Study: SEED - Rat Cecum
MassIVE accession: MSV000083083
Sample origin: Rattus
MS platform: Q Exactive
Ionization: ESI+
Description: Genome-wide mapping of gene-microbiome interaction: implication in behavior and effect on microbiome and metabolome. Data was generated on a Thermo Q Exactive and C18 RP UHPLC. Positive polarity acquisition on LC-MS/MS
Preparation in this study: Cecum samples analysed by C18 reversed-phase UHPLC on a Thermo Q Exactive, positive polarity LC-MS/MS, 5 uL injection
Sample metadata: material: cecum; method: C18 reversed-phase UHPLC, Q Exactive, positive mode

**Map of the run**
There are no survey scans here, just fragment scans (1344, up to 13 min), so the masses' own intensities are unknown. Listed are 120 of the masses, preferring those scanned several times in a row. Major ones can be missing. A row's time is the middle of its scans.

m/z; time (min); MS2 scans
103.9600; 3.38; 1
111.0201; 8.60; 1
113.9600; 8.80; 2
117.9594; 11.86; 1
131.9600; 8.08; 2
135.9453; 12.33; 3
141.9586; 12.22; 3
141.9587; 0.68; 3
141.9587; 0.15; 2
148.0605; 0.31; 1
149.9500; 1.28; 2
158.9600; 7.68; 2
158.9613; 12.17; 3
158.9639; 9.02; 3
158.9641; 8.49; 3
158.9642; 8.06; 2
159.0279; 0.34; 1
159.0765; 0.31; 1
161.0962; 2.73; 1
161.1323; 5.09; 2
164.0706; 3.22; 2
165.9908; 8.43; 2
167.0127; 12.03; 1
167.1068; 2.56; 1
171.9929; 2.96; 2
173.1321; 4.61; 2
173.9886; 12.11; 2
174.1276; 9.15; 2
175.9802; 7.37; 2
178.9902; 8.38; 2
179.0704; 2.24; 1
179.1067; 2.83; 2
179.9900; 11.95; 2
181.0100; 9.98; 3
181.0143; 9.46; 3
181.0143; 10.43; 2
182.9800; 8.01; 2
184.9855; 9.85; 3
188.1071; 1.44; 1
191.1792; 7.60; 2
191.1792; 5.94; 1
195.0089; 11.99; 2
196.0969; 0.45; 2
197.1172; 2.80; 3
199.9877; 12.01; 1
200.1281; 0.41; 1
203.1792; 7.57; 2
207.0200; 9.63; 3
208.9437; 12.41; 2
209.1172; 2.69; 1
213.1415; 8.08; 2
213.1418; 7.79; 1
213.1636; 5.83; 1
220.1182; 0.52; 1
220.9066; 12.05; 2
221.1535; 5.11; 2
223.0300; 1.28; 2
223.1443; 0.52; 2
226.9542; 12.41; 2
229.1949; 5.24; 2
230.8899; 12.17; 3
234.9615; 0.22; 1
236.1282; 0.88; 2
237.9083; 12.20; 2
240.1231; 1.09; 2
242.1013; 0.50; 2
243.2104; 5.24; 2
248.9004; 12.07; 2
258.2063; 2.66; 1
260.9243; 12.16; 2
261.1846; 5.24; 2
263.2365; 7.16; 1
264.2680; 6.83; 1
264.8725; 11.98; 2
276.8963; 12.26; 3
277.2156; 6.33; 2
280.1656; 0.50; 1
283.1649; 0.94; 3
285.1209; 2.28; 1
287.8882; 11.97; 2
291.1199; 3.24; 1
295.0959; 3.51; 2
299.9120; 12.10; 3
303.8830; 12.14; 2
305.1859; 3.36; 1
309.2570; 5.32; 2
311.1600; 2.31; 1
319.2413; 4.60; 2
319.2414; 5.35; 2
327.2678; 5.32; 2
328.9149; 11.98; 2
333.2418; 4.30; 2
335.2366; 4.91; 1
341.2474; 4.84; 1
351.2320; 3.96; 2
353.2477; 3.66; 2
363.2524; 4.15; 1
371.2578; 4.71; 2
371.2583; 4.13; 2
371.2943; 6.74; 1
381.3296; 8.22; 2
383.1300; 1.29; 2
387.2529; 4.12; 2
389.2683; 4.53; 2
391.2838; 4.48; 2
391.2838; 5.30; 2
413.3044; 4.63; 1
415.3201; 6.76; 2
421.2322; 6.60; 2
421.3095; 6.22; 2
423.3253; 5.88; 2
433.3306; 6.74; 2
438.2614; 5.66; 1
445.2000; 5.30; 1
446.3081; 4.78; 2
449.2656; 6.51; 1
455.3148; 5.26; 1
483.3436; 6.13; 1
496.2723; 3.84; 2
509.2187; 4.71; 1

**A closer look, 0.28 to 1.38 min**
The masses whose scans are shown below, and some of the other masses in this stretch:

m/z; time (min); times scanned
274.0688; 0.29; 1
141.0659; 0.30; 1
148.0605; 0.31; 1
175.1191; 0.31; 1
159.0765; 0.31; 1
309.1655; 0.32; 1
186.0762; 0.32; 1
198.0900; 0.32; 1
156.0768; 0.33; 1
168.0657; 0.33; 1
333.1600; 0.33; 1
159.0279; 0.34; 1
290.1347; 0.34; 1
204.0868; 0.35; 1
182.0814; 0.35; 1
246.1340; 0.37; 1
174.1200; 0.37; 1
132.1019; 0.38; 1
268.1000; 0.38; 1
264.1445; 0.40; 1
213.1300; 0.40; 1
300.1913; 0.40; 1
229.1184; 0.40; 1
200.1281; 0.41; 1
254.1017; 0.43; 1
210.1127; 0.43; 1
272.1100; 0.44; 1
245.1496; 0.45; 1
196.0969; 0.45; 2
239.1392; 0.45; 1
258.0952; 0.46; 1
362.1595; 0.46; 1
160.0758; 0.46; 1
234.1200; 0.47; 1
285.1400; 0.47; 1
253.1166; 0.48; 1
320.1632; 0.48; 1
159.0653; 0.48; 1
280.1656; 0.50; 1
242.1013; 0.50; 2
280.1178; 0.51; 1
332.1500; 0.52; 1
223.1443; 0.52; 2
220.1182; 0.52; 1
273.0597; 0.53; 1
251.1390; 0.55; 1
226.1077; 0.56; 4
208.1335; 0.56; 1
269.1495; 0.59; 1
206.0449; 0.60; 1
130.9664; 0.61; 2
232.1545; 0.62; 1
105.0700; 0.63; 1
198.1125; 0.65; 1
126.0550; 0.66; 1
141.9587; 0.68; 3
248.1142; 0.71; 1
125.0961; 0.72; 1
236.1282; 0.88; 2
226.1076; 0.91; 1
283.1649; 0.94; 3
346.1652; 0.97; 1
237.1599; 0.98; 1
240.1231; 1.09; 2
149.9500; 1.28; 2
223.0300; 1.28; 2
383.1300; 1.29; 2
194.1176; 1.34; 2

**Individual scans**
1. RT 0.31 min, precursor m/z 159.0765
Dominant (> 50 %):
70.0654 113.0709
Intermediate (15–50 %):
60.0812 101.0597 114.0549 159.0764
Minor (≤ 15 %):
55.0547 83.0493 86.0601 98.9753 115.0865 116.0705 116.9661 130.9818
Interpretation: Composition C6H11N2O3+; not identified further. Estimated probability 1.00. Class: Carboxylic acids and derivatives.
Peaks: 55.0547 = C4H7+ (loss of C2H4N2O3); 60.0812 = C3H10N+ (loss of C3HNO3); 70.0654 = C4H8N+ (loss of C2H3NO3); 83.0493 = C5H7O+ (loss of CH4N2O2); 86.0601 = C4H8NO+ (loss of C2H3NO2); 101.0597 = C5H9O2+ (loss of CH2N2O); 113.0709 = C5H9N2O+ (loss of CH2O2); 114.0549 = C5H8NO2+ (loss of CH3NO); 115.0865 = C5H11N2O+ (loss of CO2); 116.0705 = C5H10NO2+ (loss of HNCO); 159.0764 = precursor

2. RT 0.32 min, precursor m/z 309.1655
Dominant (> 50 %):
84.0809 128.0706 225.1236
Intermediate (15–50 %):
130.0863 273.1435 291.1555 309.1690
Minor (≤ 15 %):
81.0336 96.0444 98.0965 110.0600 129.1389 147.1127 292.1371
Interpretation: Tentative: fructosyl-lysine (C12H24N2O7, [M+H]+), NC(CCCCNCC(=O)C(O)C(O)C(O)CO)C(=O)O, or a close isomer. Compound class: Carboxylic acids and derivatives.
Peaks: 81.0336 = C5H5O+; 84.0809 = C5H10N+; 96.0444 = C5H6NO+; 98.0965 = C6H12N+; 110.0600 = C6H8NO+; 128.0706 = C6H10NO2+ (loss of C6H15NO5); 130.0863 = C6H12NO2+ (loss of C6H13NO5); 147.1127 = C6H15N2O2+ (loss of C6H10O5); 225.1236 = C11H17N2O3+; 273.1435 = C12H21N2O5+ (loss of 2 H2O); 291.1555 = C12H23N2O6+ (loss of H2O); 309.1690 = precursor

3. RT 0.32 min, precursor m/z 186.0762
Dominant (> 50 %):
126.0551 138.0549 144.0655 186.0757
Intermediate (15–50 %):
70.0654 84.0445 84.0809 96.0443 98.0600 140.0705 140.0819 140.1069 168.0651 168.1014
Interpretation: Composition C8H12NO4+; not identified further. Estimated probability 1.00.
Peaks: 70.0654 = C4H8N+ (loss of C4H4O4); 84.0445 = C4H6NO+ (loss of C4H6O3); 84.0809 = C5H10N+ (loss of C3H2O4); 96.0443 = C5H6NO+ (loss of C3H6O3); 98.0600 = C5H8NO+ (loss of C3H4O3); 126.0551 = C6H8NO2+ (loss of C2H4O2); 138.0549 = C7H8NO2+ (loss of CH4O2); 140.0705 = C7H10NO2+ (loss of CH2O2); 144.0655 = C6H10NO3+ (loss of C2H2O); 168.0651 = C8H10NO3+ (loss of H2O); 186.0757 = precursor

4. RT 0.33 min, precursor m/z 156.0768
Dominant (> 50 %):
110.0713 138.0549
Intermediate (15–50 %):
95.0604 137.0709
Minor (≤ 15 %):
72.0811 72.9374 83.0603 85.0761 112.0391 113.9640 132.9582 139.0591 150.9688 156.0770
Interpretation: [M+H]+ of C6H9N3O2: histidine, NC(Cc1c[nH]cn1)C(=O)O. Estimated probability 0.93. Class: Carboxylic acids and derivatives.
Chance of each structure for C6H9N3O2 [M+H]+: 93% histidine, NC(Cc1c[nH]cn1)C(=O)O; 7% none of these
Peaks: 72.0811 = C4H10N+ (loss of C2N2O2); 83.0603 = C4H7N2+ (loss of C2H3NO2); 85.0761 = C4H9N2+ (loss of C2HNO2); 95.0604 = C5H7N2+ (loss of CH3NO2); 110.0713 = C5H8N3+ histidine immonium; 156.0770 = precursor

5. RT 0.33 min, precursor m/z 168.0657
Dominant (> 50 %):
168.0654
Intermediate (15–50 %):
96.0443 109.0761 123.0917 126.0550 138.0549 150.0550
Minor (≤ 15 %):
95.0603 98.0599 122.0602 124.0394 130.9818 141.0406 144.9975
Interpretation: Composition C8H10NO3+; not identified further. Estimated probability 1.00.
Peaks: 96.0443 = C5H6NO+ (loss of C3H4O2); 98.0599 = C5H8NO+ (loss of C3H2O2); 122.0602 = C7H8NO+ (loss of CH2O2); 124.0394 = C6H6NO2+ (loss of C2H4O); 126.0550 = C6H8NO2+ (loss of C2H2O); 138.0549 = C7H8NO2+ (loss of CH2O); 150.0550 = C8H8NO2+ (loss of H2O); 168.0654 = precursor

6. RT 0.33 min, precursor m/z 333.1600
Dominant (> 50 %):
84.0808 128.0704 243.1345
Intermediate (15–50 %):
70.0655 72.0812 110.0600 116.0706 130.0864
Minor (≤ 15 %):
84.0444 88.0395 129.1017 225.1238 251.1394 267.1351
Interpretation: By mass alone: 130.0864 C6H12NO2+, 128.0704 C6H10NO2+, 116.0706 C5H10NO2+, 110.0600 C6H8NO+, 88.0395 C3H6NO2+, 84.0808 C5H10N+, 84.0444 C4H6NO+, 72.0812 C4H10N+, 70.0655 C4H8N+. No formula scored well. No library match.

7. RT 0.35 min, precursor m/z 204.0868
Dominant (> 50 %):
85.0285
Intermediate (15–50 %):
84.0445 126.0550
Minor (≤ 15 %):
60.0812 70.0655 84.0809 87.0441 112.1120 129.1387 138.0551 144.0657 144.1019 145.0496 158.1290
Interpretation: Composition C8H14NO5+; not identified further. Estimated probability 0.99.
Peaks: 60.0812 = C3H10N+ (loss of C5H4O5); 70.0655 = C4H8N+ (loss of C4H6O5); 84.0445 = C4H6NO+ (loss of C4H8O4); 84.0809 = C5H10N+ (loss of C3H4O5); 85.0285 = C4H5O2+ (loss of C4H9NO3); 87.0441 = C4H7O2+ (loss of C4H7NO3); 126.0550 = C6H8NO2+ (loss of C2H6O3); 138.0551 = C7H8NO2+; 144.0657 = C6H10NO3+ (loss of C2H4O2); 145.0496 = C6H9O4+ (loss of C2H5NO)

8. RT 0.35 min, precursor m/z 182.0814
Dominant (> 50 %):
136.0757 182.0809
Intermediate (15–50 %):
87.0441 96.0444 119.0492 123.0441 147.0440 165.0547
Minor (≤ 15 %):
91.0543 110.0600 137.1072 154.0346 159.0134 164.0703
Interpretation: Formula C9H11NO3, ion [M+H]+. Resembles Tyrosine (NC(Cc1ccc(O)cc1)C(=O)O) but not peak for peak; possibly an isomer. Compound class: Organic acids and derivatives / Carboxylic acids and derivatives.
Peaks: 91.0543 = C7H7+ (loss of C2H5NO3); 119.0492 = C8H7O+ (loss of CH5NO2); 123.0441 = C7H7O2+ (loss of C2H5NO); 136.0757 = C8H10NO+ (loss of CH2O2); 147.0440 = C9H7O2+ (loss of H2O + NH3); 165.0547 = C9H9O3+ (loss of NH3); 182.0809 = precursor

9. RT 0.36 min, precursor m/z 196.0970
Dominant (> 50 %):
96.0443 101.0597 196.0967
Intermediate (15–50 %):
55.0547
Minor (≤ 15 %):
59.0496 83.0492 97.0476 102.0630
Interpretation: Composition C10H14NO3+; not identified further. Estimated probability 0.99.
Chance of each structure for C10H13NO3 [M+H]+: 14% 5-(4-oxo-1-pyridinyl)pentanoic acid, O=C(O)CCCCn1ccc(=O)cc1; 3% O=C([O-])CCCC[n+]1cccc(O)c1 (in silico); 83% none of these
Peaks: 55.0547 = C4H7+ (loss of C6H7NO3); 59.0496 = C3H7O+ (loss of C7H7NO2); 83.0492 = C5H7O+ (loss of C5H7NO2); 96.0443 = C5H6NO+ (loss of C5H8O2); 101.0597 = C5H9O2+ (loss of C5H5NO); 196.0967 = precursor

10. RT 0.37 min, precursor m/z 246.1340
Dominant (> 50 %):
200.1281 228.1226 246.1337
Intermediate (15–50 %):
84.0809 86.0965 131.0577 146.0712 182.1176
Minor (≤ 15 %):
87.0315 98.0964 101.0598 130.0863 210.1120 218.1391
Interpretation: Composition C11H20NO5+; not identified further. Estimated probability 1.00. Class: Carboxylic acids and derivatives.
Peaks: 84.0809 = C5H10N+ (loss of C6H10O5); 86.0965 = C5H12N+ (loss of C6H8O5); 98.0964 = C6H12N+ (loss of C5H8O5); 101.0598 = C5H9O2+ (loss of C6H11NO3); 130.0863 = C6H12NO2+ (loss of C5H8O3); 182.1176 = C10H16NO2+ (loss of CH2O2 + H2O); 200.1281 = C10H18NO3+ (loss of CH2O2); 210.1120 = C11H16NO3+ (loss of 2 H2O); 218.1391 = C10H20NO4+ (loss of CO); 228.1226 = C11H18NO4+ (loss of H2O); 246.1337 = precursor

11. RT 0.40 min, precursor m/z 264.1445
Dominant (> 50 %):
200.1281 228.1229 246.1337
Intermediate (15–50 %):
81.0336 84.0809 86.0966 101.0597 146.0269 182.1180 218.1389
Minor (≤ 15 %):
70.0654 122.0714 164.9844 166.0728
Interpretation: C11H22NO6+; most likely C11H21NO6 as [M+H]+. No structure assigned. Estimated probability 0.95. Class: Carboxylic acids and derivatives.
Chance of each structure for C11H21NO6 [M+H]+: 12% CC(C)C(NCC(=O)C(O)C(O)C(C)O)C(=O)O (in silico); 3% CC(C)C(NCC1(O)OC(C)C(O)C1O)C(=O)O (in silico); 85% none of these
Peaks: 70.0654 = C4H8N+ (loss of C7H14O6); 81.0336 = C5H5O+; 84.0809 = C5H10N+ (loss of C6H12O6); 86.0966 = C5H12N+ (loss of C6H10O6); 101.0597 = C5H9O2+ (loss of C6H13NO4); 182.1180 = C10H16NO2+; 200.1281 = C10H18NO3+ (loss of CH2O2 + H2O); 218.1389 = C10H20NO4+ (loss of CH2O2); 228.1229 = C11H18NO4+ (loss of 2 H2O); 246.1337 = C11H20NO5+ (loss of H2O)

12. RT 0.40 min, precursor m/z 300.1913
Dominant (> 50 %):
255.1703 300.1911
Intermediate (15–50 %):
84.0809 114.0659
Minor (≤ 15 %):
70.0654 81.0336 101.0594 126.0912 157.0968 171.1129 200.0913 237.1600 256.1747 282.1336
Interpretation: Best formula C14H25N3O4 as [M+H]+; not identified further.
Peaks: 70.0654 = C4H8N+; 81.0336 = C5H5O+; 84.0809 = C5H10N+; 101.0594 = C5H9O2+ (loss of C9H17N3O2); 114.0659 = C4H8N3O+ (loss of C10H18O3); 126.0912 = C7H12NO+ (loss of C7H14N2O3); 157.0968 = C7H13N2O2+ (loss of C7H13NO2); 171.1129 = C8H15N2O2+ (loss of C6H11NO2); 200.0913 = C9H14NO4+ (loss of C5H12N2); 237.1600 = C13H21N2O2+ (loss of CH5NO2); 255.1703 = C13H23N2O3+ (loss of CH3NO); 300.1911 = precursor

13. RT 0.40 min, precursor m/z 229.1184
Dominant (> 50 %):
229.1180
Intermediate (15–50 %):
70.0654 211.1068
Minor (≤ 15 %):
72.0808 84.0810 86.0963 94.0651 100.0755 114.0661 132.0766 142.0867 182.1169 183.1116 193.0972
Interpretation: Tentative composition C10H17N2O4+. Estimated probability 0.89. Class: Carboxylic acids and derivatives.
Peaks: 70.0654 = C4H8N+ (loss of C6H9NO4); 72.0808 = C4H10N+ (loss of C6H7NO4); 84.0810 = C5H10N+ (loss of C5H7NO4); 86.0963 = C5H12N+ (loss of C5H5NO4); 94.0651 = C6H8N+ (loss of C4H9NO4); 100.0755 = C5H10NO+ (loss of C5H7NO3); 142.0867 = C7H12NO2+ (loss of C3H5NO2); 193.0972 = C10H13N2O2+ (loss of 2 H2O); 211.1068 = C10H15N2O3+ (loss of H2O); 229.1180 = precursor

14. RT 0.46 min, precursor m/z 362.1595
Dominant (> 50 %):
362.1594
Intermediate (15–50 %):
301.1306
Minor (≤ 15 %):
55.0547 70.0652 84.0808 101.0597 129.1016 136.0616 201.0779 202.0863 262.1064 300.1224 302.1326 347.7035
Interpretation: Tentative formulas, best first: C19H24NO6+, score 0.63. Under C19H24NO6+: peaks explained: 300.1224 C17H18NO4+, 262.1064 C14H16NO4+, 202.0863 C12H12NO2+, 101.0597 C5H9O2+, 55.0547 C4H7+. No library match.

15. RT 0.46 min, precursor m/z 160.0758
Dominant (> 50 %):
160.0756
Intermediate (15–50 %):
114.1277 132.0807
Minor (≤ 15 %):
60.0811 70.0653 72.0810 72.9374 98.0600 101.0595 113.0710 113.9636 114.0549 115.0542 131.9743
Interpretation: C10H10NO+; most likely C10H9NO as [M+H]+. No structure assigned.

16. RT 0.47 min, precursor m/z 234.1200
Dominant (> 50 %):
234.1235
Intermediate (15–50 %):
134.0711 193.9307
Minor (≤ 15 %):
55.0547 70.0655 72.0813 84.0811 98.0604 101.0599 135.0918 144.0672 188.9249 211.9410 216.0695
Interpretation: By mass alone: 135.0918 C8H11N2+, 101.0599 C5H9O2+, 98.0604 C5H8NO+, 84.0811 C5H10N+, 72.0813 C4H10N+, 70.0655 C4H8N+, 55.0547 C4H7+. No formula scored well. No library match.

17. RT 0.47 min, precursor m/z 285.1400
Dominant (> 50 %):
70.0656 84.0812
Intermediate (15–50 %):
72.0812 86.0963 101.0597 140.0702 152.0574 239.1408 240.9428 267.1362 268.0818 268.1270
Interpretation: By mass alone: 86.0963 C5H12N+, 84.0812 C5H10N+, 72.0812 C4H10N+, 70.0656 C4H8N+. No formula scored well. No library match.

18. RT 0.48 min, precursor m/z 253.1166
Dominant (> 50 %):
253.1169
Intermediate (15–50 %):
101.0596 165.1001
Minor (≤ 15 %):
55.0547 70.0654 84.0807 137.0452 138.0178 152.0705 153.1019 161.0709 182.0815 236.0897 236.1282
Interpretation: Tentatively N,N'-Diacetyl-lysine, CC(=O)NCCCCC(NC(C)=O)C(=O)O (C10H18N2O4, [M+Na]+). Estimated probability 0.59.
Chance of each structure for C10H18N2O4 [M+Na]+: 59% N,N'-Diacetyl-lysine, CC(=O)NCCCCC(NC(C)=O)C(=O)O; 41% none of these
Peaks: 55.0547 = C4H7+ (loss of C6H11N2NaO4); 70.0654 = C4H8N+ (loss of C6H10NNaO4); 84.0807 = C5H10N+ (loss of C5H8NNaO4); 101.0596 = C5H9O2+ (loss of C5H9N2NaO2); 138.0178 = C6H4NO3+; 152.0705 = C8H10NO2+; 153.1019 = C8H13N2O+ (loss of C2H5NaO3); 161.0709 = C9H9N2O+; 165.1001 = C7H14N2NaO+ (loss of C3H4O3); 182.0815 = C9H12NO3+; 236.0897 = C10H15NNaO4+ (loss of NH3); 253.1169 = precursor

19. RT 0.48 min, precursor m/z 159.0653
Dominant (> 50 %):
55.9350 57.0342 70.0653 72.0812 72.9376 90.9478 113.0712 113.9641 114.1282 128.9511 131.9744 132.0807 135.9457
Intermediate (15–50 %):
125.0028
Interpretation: Likely inorganic or metal-containing ion. A better scan would help confirm this. Estimated probability 0.78.

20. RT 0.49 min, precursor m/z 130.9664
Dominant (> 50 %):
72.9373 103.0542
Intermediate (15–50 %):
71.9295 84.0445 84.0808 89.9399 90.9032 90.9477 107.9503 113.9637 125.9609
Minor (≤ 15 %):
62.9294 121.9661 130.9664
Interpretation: Likely iron adduct ion: FeC2H5NO2+. Estimated probability 0.97.

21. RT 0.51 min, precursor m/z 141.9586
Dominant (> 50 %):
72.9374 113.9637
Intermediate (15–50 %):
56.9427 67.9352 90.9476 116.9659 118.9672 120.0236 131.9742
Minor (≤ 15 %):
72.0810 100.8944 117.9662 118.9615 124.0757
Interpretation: Likely inorganic or metal-containing ion. Estimated probability 0.80.

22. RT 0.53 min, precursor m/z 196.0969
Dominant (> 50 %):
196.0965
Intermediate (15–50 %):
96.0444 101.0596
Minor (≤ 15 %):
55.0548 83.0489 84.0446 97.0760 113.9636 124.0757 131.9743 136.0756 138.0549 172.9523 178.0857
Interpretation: Composition C10H14NO3+; not identified further. Estimated probability 0.97.
Chance of each structure for C10H13NO3 [M+H]+: 14% 5-(4-oxo-1-pyridinyl)pentanoic acid, O=C(O)CCCCn1ccc(=O)cc1; 4% O=C([O-])CCCC[n+]1cccc(O)c1 (in silico); 82% none of these
Peaks: 55.0548 = C4H7+ (loss of C6H7NO3); 83.0489 = C5H7O+ (loss of C5H7NO2); 84.0446 = C4H6NO+ (loss of C6H8O2); 96.0444 = C5H6NO+ (loss of C5H8O2); 101.0596 = C5H9O2+ (loss of C5H5NO); 124.0757 = C7H10NO+ (loss of C3H4O2); 136.0756 = C8H10NO+ (loss of C2H4O2); 138.0549 = C7H8NO2+ (loss of C3H6O); 178.0857 = C10H12NO2+ (loss of H2O); 196.0965 = precursor

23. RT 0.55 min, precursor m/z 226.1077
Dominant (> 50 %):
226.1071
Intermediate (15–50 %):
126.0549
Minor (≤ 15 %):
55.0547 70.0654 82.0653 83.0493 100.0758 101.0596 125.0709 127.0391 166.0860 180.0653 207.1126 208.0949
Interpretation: C11H16NO4+; most likely C11H15NO4 as [M+H]+. No structure assigned. Estimated probability 0.93.
Chance of each structure for C11H15NO4 [M+H]+: 17% 5-(3-hydroxy-2-methyl-4-oxo-1-pyridinyl)pentanoic acid, Cc1c(O)c(=O)ccn1CCCCC(=O)O; 6% Cc1cc(O)cc(=O)n1CCCCC(=O)O (in silico); 77% none of these
Peaks: 55.0547 = C4H7+ (loss of C7H9NO4); 70.0654 = C4H8N+ (loss of C7H8O4); 82.0653 = C5H8N+ (loss of C6H8O4); 83.0493 = C5H7O+ (loss of C6H9NO3); 100.0758 = C5H10NO+ (loss of C6H6O3); 101.0596 = C5H9O2+ (loss of C6H7NO2); 126.0549 = C6H8NO2+ (loss of C5H8O2); 127.0391 = C6H7O3+ (loss of C5H9NO); 166.0860 = C9H12NO2+ (loss of C2H4O2); 180.0653 = C9H10NO3+ (loss of C2H6O); 226.1071 = precursor

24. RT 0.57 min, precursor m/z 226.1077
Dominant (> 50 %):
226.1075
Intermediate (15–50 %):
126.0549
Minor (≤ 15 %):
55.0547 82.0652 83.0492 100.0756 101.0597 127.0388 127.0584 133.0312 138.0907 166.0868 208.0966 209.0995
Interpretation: Composition C11H16NO4+; not identified further. Estimated probability 0.98.
Peaks: 55.0547 = C4H7+ (loss of C7H9NO4); 82.0652 = C5H8N+ (loss of C6H8O4); 83.0492 = C5H7O+ (loss of C6H9NO3); 100.0756 = C5H10NO+ (loss of C6H6O3); 101.0597 = C5H9O2+ (loss of C6H7NO2); 126.0549 = C6H8NO2+ (loss of C5H8O2); 127.0388 = C6H7O3+ (loss of C5H9NO); 138.0907 = C8H12NO+ (loss of C3H4O3); 166.0868 = C9H12NO2+ (loss of C2H4O2); 208.0966 = C11H14NO3+ (loss of H2O); 226.1075 = precursor

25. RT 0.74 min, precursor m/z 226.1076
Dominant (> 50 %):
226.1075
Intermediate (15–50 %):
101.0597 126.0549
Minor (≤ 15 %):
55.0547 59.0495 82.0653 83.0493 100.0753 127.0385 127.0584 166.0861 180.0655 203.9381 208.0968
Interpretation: C11H16NO4+; most likely C11H15NO4 as [M+H]+. No structure assigned. Estimated probability 0.95.
Chance of each structure for C11H15NO4 [M+H]+: 17% 5-(3-hydroxy-2-methyl-4-oxo-1-pyridinyl)pentanoic acid, Cc1c(O)c(=O)ccn1CCCCC(=O)O; 6% Cc1cc(O)cc(=O)n1CCCCC(=O)O (in silico); 77% none of these
Peaks: 55.0547 = C4H7+ (loss of C7H9NO4); 59.0495 = C3H7O+ (loss of C8H9NO3); 82.0653 = C5H8N+ (loss of C6H8O4); 83.0493 = C5H7O+ (loss of C6H9NO3); 101.0597 = C5H9O2+ (loss of C6H7NO2); 126.0549 = C6H8NO2+ (loss of C5H8O2); 127.0385 = C6H7O3+ (loss of C5H9NO); 208.0968 = C11H14NO3+ (loss of H2O); 226.1075 = precursor

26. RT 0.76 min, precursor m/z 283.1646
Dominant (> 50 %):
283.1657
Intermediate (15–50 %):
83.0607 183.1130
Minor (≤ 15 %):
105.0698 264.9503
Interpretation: Composition C14H23N2O4+; not identified further. This ion alone may not settle the call. Estimated probability 0.91.
Peaks: 83.0607 = C4H7N2+; 105.0698 = C8H9+ (loss of C6H14N2O4); 183.1130 = C9H15N2O2+ (loss of C5H8O2); 283.1657 = precursor

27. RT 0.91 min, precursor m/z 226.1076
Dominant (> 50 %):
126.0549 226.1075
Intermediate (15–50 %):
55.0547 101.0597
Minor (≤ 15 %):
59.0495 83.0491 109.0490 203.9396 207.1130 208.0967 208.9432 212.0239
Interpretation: Tentative composition C11H16NO4+. Estimated probability 0.63.
Chance of each structure for C11H15NO4 [M+H]+: 35% 5-(3-hydroxy-2-methyl-4-oxo-1-pyridinyl)pentanoic acid, Cc1c(O)c(=O)ccn1CCCCC(=O)O; 65% none of these
Peaks: 55.0547 = C4H7+ (loss of C7H9NO4); 83.0491 = C5H7O+ (loss of C6H9NO3); 101.0597 = C5H9O2+ (loss of C6H7NO2); 126.0549 = C6H8NO2+ (loss of C5H8O2); 226.1075 = precursor

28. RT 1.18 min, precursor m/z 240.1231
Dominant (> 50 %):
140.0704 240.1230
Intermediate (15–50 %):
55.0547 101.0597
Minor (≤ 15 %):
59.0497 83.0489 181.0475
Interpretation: Composition C12H18NO4+; not identified further. Estimated probability 0.99.
Chance of each structure for C12H17NO4 [M+H]+: 17% CCc1c(O)c(=O)ccn1CCCCC(=O)O (in silico); 83% none of these
Peaks: 55.0547 = C4H7+ (loss of C8H11NO4); 59.0497 = C3H7O+ (loss of C9H11NO3); 101.0597 = C5H9O2+ (loss of C7H9NO2); 140.0704 = C7H10NO2+ (loss of C5H8O2); 240.1230 = precursor

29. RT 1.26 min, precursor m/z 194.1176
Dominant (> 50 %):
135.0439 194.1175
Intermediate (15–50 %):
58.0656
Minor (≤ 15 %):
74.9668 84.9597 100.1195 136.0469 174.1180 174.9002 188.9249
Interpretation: Composition C11H16NO2+; not identified further. Estimated probability 1.00.
Chance of each structure for C11H16NO2 [M]+: 31% (4-carboxyphenyl)methyl-trimethylazanium, C[N+](C)(C)Cc1ccc(C(=O)O)cc1; 5% (3-carboxyphenyl)methyl-trimethylazanium, C[N+](C)(C)Cc1cccc(C(=O)O)c1; 64% none of these
Peaks: 58.0656 = C3H8N+ (loss of C8H8O2); 135.0439 = C8H7O2+ (loss of C3H9N); 194.1175 = precursor

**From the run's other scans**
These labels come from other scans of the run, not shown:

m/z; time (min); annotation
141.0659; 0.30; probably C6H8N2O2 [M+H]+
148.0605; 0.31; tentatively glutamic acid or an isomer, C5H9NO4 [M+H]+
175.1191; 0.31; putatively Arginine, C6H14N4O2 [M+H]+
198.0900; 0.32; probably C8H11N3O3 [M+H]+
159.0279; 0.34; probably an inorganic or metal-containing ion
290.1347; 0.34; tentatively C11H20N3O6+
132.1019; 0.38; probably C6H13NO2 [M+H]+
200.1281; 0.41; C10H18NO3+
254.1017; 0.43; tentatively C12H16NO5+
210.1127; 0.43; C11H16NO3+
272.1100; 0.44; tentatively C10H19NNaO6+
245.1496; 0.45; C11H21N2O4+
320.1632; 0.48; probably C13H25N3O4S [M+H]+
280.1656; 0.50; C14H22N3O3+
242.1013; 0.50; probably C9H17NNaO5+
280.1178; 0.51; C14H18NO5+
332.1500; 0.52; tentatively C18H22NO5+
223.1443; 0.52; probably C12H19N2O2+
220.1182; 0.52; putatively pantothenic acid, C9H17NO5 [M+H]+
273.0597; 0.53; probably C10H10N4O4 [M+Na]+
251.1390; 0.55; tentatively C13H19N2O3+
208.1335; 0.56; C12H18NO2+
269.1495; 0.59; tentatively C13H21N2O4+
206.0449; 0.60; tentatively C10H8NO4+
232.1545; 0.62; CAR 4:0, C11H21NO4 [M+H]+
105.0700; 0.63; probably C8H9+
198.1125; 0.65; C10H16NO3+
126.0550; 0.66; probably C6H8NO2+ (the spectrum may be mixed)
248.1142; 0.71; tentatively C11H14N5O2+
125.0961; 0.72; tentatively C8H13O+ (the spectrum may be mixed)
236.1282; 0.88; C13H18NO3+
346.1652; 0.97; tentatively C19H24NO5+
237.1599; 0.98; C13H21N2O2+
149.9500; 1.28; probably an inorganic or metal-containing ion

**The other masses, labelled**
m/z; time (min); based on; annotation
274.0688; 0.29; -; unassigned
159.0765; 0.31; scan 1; C6H11N2O3+
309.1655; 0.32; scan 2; tentatively fructosyl-lysine or an isomer, C12H24N2O7 [M+H]+
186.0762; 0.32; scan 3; C8H12NO4+
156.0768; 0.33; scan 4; histidine, C6H9N3O2 [M+H]+
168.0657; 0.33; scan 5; C8H10NO3+
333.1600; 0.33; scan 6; unassigned
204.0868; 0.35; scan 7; C8H14NO5+
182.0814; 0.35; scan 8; tentatively Tyrosine or an isomer, C9H11NO3 [M+H]+
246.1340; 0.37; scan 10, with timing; probably [M+H-H2O]+ of the molecule that gives 264.1445 (C11H21NO6)
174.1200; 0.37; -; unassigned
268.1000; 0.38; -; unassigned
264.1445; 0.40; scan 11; probably C11H21NO6 [M+H]+
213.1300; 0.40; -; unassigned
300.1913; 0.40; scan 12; probably C14H25N3O4 [M+H]+
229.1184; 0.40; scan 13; tentatively C10H17N2O4+
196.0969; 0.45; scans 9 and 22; C10H14NO3+
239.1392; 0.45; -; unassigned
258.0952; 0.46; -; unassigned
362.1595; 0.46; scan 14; unassigned
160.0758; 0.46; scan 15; probably C10H9NO [M+H]+
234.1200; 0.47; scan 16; unassigned
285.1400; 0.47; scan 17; unassigned
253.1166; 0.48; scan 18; tentatively N,N'-Diacetyl-lysine, C10H18N2O4 [M+Na]+
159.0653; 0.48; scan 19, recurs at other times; probably an inorganic or metal-containing ion (perhaps background, or a peak's tail)
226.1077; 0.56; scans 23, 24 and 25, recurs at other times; probably C11H15NO4 [M+H]+ (perhaps background, or a peak's tail)
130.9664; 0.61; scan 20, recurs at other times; probably an iron adduct ion (perhaps background, or a peak's tail)
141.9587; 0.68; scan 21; probably an inorganic or metal-containing ion
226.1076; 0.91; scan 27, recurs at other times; tentatively C11H16NO4+ (perhaps background, or a peak's tail)
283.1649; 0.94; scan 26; probably C14H23N2O4+
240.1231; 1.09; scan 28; C12H18NO4+
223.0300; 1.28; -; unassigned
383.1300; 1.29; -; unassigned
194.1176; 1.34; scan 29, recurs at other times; C11H16NO2+ (perhaps background, or a peak's tail)

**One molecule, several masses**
- At 0.40 min, 2 masses probably come from one molecule, C11H21NO6: 264.1445 [M+H]+ and 246.1340 [M+H-H2O]+.